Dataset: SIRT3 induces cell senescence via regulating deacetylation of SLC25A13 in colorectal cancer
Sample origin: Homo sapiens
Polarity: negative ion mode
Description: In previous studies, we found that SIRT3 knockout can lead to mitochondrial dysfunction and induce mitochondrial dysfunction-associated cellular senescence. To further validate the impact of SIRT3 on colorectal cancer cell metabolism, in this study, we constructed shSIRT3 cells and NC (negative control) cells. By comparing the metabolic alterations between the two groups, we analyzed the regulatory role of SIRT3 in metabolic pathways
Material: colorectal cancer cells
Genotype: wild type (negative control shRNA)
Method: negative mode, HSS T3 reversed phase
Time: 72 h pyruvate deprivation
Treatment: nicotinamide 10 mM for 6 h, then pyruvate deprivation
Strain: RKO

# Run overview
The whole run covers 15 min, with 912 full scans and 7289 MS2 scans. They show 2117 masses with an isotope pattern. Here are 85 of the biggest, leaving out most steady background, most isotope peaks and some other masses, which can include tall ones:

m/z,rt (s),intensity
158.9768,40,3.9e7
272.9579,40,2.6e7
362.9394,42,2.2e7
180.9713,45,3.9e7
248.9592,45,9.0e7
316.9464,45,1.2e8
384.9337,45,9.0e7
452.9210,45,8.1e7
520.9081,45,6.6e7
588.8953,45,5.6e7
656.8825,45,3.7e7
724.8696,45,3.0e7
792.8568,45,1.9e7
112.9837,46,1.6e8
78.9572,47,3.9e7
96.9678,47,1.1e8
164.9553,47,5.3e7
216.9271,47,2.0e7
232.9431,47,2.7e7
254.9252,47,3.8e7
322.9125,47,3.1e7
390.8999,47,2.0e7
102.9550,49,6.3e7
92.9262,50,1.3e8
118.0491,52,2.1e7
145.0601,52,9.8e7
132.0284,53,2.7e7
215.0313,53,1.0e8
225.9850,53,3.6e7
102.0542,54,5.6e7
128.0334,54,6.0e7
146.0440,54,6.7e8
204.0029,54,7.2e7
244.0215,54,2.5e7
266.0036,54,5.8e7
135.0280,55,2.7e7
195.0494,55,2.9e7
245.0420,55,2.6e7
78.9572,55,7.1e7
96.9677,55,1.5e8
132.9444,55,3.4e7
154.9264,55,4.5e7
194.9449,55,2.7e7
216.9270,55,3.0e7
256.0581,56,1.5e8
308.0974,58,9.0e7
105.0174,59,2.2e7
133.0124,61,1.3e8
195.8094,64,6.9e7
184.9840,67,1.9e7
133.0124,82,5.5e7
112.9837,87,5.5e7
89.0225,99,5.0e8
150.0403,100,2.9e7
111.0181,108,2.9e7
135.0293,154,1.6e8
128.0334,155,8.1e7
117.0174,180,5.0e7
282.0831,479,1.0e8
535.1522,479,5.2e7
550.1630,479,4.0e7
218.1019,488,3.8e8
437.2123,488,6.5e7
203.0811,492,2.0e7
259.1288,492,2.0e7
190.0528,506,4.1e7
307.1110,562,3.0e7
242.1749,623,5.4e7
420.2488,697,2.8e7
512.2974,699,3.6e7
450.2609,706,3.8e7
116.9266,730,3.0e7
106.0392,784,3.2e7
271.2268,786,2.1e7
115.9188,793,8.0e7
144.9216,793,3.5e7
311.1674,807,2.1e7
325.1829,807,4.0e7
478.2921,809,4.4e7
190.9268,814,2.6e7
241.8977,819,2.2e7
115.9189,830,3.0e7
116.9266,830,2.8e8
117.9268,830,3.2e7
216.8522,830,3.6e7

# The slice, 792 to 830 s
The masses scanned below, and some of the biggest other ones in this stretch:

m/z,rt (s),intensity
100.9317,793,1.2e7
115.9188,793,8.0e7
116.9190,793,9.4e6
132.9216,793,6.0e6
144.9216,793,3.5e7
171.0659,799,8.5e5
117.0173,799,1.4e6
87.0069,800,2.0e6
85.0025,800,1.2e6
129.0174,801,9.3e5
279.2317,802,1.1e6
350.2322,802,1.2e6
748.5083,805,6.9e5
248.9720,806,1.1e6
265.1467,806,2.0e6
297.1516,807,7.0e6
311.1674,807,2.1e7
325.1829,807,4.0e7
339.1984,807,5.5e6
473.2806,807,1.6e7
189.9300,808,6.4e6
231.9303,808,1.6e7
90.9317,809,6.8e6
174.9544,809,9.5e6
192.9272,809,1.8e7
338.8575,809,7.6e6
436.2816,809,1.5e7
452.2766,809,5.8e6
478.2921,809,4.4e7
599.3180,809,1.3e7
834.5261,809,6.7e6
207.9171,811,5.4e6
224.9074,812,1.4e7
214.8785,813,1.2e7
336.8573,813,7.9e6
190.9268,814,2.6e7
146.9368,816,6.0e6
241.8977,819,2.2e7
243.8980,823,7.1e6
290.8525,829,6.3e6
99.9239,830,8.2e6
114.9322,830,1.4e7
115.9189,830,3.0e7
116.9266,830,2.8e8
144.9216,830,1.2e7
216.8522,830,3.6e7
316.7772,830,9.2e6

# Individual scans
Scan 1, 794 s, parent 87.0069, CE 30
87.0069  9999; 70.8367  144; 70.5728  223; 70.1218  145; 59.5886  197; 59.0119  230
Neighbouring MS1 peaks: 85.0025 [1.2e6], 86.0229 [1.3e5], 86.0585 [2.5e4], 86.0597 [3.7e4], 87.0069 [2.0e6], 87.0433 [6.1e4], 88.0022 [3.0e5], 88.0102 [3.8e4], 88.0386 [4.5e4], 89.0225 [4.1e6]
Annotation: Likely inorganic or metal-containing ion. This scan alone may not settle the call.

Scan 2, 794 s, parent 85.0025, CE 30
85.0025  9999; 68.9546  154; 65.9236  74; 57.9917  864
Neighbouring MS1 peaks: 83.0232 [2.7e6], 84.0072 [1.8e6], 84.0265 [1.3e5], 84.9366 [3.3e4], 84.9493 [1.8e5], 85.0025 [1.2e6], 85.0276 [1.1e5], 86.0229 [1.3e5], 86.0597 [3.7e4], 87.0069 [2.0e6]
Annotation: Likely inorganic or metal-containing ion. This scan alone may not settle the call.

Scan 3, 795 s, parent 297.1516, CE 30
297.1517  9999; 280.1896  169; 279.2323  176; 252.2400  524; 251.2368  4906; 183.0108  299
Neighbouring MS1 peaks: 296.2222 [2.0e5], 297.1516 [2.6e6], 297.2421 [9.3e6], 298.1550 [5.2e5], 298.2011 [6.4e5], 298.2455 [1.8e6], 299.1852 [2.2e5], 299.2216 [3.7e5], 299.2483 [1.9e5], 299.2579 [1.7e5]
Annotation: Likely formula C16H26O3S ([M-H]-, ion C16H25O3S-). The spectrum may be mixed.

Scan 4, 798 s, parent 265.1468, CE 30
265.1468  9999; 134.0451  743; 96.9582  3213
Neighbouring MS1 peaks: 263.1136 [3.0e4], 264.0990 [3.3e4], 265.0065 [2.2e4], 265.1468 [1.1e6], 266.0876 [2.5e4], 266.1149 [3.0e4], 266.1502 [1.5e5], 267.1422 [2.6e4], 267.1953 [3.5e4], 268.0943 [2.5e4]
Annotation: [M-H]- of C12H26O4S; probably Dodecyl sulfate, CCCCCCCCCCCCOS(=O)(=O)O or a near isomer.

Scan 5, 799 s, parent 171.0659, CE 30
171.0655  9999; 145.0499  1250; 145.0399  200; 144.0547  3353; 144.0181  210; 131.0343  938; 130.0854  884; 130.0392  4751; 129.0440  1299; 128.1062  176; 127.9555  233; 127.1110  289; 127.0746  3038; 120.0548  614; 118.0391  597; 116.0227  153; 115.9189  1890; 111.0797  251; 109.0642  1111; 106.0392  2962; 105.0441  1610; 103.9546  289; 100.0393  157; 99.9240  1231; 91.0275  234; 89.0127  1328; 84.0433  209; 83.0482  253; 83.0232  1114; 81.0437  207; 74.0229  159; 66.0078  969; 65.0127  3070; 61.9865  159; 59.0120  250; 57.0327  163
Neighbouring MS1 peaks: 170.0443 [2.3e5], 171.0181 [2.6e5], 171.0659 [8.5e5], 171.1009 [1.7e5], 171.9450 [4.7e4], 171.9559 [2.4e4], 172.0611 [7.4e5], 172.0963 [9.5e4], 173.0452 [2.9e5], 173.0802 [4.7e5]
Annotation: Neutral losses: HCN to 144.0547. Formula: undetermined. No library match.

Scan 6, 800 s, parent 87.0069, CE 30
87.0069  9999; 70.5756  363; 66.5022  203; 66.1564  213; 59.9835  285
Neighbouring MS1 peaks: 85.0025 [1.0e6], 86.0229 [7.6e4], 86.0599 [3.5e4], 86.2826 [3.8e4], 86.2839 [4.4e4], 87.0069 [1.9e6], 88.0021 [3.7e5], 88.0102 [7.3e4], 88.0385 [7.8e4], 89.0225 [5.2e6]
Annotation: Likely inorganic or metal-containing ion. This scan alone may not settle the call.

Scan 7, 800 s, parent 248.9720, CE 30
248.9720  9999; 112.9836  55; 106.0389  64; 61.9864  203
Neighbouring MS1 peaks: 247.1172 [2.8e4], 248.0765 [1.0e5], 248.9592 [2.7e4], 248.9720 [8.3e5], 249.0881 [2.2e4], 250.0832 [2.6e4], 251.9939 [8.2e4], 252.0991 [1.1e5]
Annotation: Likely inorganic or metal-containing ion. This scan alone may not settle the call.

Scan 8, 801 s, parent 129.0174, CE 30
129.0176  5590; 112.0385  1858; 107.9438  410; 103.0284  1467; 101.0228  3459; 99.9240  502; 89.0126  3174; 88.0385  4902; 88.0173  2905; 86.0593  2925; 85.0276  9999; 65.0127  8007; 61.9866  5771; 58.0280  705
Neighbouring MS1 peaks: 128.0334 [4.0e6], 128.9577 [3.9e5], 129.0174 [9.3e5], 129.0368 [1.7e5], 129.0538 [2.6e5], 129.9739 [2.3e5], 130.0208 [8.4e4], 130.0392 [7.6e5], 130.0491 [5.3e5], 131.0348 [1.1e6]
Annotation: Neutral losses: CO to 101.0228, CO2 to 85.0276. Formula: undetermined. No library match. The spectrum may be mixed.

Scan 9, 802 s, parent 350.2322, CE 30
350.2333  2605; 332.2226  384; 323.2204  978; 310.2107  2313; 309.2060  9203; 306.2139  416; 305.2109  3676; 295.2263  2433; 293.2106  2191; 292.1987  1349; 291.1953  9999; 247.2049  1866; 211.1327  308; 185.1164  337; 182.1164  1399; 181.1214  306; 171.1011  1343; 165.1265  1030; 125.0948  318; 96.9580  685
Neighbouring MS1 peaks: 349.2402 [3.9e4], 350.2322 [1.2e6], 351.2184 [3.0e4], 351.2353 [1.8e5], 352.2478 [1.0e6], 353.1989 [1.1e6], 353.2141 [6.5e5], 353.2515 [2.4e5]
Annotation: Likely formula C20H33NO4 ([M-H]-, ion C20H32NO4-).
Fragment ions:
- 165.1265 = C11H17O-
- 171.1011 = C9H15O3-
- 182.1164 = C10H16NO2-
- 247.2049 = C17H27O-
- 291.1953 = C18H27O3- (loss of C2H5NO)
- 293.2106 = C18H29O3- (loss of C2H3NO)
- 295.2263 = C18H31O3- (loss of C2HNO)
- 305.2109 = C19H29O3- (loss of CH3NO)
- 309.2060 = C18H29O4- (loss of C2H3N)
- 323.2204 = C19H31O4- (loss of HCN)
- 350.2333 = C20H32NO4- (precursor)

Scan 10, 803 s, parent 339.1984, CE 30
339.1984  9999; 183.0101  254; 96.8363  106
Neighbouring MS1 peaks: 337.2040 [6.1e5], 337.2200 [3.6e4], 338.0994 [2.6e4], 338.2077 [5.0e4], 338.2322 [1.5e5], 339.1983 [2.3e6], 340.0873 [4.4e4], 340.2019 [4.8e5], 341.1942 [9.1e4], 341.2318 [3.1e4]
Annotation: Likely formula C19H32O3S ([M-H]-, ion C19H31O3S-). Likely class: Benzene and substituted derivatives. This scan alone may not settle the call.
Chance of each structure for C19H32O3S [M-H]-:
- 4-tridecylbenzenesulfonic acid, CCCCCCCCCCCCCc1ccc(S(=O)(=O)O)cc1 9%
- 4-tridecan-3-ylbenzenesulfonic acid, CCCCCCCCCCC(CC)c1ccc(S(=O)(=O)O)cc1 4%
- something else 87%
Fragment ions:
- 183.0101 = C8H7O3S-
- 339.1984 = C19H31O3S- (precursor)

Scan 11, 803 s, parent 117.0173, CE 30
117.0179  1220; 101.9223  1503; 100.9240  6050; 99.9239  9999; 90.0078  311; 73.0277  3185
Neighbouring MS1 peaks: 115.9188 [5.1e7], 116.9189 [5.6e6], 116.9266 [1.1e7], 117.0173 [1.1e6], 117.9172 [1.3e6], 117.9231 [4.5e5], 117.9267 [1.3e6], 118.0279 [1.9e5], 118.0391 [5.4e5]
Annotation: Likely inorganic or metal-containing ion. The spectrum may be mixed.

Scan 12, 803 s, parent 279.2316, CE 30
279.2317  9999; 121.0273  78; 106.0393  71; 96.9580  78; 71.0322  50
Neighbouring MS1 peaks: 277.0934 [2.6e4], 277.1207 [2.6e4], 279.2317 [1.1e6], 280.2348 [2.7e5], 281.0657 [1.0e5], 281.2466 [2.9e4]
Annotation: Tentative composition C18H31O2-. May be an in-source fragment.

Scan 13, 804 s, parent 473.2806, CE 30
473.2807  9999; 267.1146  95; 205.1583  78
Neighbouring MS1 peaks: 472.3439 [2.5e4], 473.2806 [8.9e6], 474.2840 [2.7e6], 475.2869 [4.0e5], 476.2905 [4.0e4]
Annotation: Composition C28H42O4P-; not identified further.
Fragment ions:
- 205.1583 = C14H21O-
- 267.1146 = C14H20O3P-
- 473.2807 = C28H42O4P- (precursor)

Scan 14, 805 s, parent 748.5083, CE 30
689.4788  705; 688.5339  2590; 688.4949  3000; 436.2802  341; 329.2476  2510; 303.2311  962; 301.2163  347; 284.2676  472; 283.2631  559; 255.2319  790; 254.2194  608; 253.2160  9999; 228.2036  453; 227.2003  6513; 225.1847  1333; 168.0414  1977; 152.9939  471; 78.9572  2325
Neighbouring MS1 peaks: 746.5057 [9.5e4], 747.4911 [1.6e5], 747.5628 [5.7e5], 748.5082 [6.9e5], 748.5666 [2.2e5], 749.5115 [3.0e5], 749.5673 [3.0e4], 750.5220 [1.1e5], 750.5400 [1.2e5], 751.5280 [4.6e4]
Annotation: Likely formula C38H74NO8P ([M+HCOO]-, ion C39H75NO10P-). Likely class: Glycerophospholipids.
Fragment ions:
- 152.9939 = C3H6O5P-
- 168.0414 = C4H11NO4P-
- 225.1847 = C14H25O2-
- 227.2003 = C14H27O2-
- 253.2160 = C16H29O2-
- 255.2319 = C16H31O2-
- 283.2631 = C18H35O2-
- 303.2311 = C20H31O2-

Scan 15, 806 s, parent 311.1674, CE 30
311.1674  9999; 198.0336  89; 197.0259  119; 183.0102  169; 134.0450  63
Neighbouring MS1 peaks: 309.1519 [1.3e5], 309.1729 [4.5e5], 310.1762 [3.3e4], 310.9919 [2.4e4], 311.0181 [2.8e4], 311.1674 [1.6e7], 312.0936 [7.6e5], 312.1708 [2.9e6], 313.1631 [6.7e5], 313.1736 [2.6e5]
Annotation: Composition C17H27O3S-; not identified further. Likely class: Benzene and substituted derivatives.
Fragment ions:
- 183.0102 = C8H7O3S-
- 197.0259 = C9H9O3S-
- 198.0336 = C9H10O3S-•
- 311.1674 = C17H27O3S- (precursor)

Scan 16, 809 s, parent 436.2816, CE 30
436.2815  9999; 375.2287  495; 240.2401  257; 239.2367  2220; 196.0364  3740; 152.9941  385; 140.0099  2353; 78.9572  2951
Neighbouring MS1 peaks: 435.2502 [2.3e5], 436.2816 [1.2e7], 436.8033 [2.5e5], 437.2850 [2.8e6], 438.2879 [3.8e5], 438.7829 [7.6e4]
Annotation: Composition C21H43NO6P-; not identified further. Likely class: Glycerophospholipids.
Fragment ions:
- 140.0099 = C2H7NO4P-
- 152.9941 = C3H6O5P-
- 196.0364 = C5H11NO5P-
- 239.2367 = C16H31O-
- 375.2287 = C19H36O5P- (loss of C2H7NO)
- 436.2815 = C21H43NO6P- (precursor)

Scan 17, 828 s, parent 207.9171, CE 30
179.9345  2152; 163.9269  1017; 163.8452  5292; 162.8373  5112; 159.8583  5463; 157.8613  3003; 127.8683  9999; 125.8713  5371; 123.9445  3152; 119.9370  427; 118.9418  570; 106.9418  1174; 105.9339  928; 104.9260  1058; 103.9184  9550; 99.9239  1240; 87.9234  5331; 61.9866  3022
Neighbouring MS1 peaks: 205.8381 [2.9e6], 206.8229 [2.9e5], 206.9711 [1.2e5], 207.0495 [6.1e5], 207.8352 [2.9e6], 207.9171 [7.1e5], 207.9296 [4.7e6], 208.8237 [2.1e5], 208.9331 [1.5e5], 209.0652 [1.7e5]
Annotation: Likely inorganic or metal-containing ion. The spectrum may be mixed.

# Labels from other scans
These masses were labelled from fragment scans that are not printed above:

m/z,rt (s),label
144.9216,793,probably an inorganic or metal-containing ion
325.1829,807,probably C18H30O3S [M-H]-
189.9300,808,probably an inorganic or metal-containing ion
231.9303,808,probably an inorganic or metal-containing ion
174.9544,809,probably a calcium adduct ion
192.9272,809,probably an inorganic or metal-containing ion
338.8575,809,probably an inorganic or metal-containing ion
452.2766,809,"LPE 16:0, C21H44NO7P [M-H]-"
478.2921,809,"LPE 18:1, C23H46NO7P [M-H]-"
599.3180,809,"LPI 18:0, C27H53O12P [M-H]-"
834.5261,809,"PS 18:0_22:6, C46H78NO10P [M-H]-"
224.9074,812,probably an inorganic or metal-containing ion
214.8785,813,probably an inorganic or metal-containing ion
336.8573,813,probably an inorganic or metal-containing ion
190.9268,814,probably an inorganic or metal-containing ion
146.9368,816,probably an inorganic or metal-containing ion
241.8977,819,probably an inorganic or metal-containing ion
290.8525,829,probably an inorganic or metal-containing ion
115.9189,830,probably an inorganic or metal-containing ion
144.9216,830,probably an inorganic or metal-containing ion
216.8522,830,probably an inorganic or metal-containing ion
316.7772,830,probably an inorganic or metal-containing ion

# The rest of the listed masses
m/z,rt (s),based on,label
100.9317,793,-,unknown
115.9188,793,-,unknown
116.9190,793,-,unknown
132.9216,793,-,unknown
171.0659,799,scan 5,unknown
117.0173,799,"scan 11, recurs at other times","probably an inorganic or metal-containing ion (perhaps background, or a peak's tail)"
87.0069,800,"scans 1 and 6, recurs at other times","probably an inorganic or metal-containing ion (perhaps background, or a peak's tail)"
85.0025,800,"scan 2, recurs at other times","probably an inorganic or metal-containing ion (perhaps background, or a peak's tail)"
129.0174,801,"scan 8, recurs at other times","unknown (perhaps background, or a peak's tail)"
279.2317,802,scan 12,tentatively C18H31O2-
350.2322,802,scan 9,probably C20H33NO4 [M-H]-
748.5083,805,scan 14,probably C38H74NO8P [M+HCOO]-
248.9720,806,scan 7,probably an inorganic or metal-containing ion
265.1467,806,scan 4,"likely Dodecyl sulfate or an isomer, C12H26O4S [M-H]-, usually a lab contaminant"
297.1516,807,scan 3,probably C16H26O3S [M-H]- (the spectrum may be mixed)
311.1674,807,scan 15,C17H27O3S-
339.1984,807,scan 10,probably C19H32O3S [M-H]-
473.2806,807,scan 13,C28H42O4P-
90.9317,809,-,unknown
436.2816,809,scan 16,C21H43NO6P-
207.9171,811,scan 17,probably an inorganic or metal-containing ion
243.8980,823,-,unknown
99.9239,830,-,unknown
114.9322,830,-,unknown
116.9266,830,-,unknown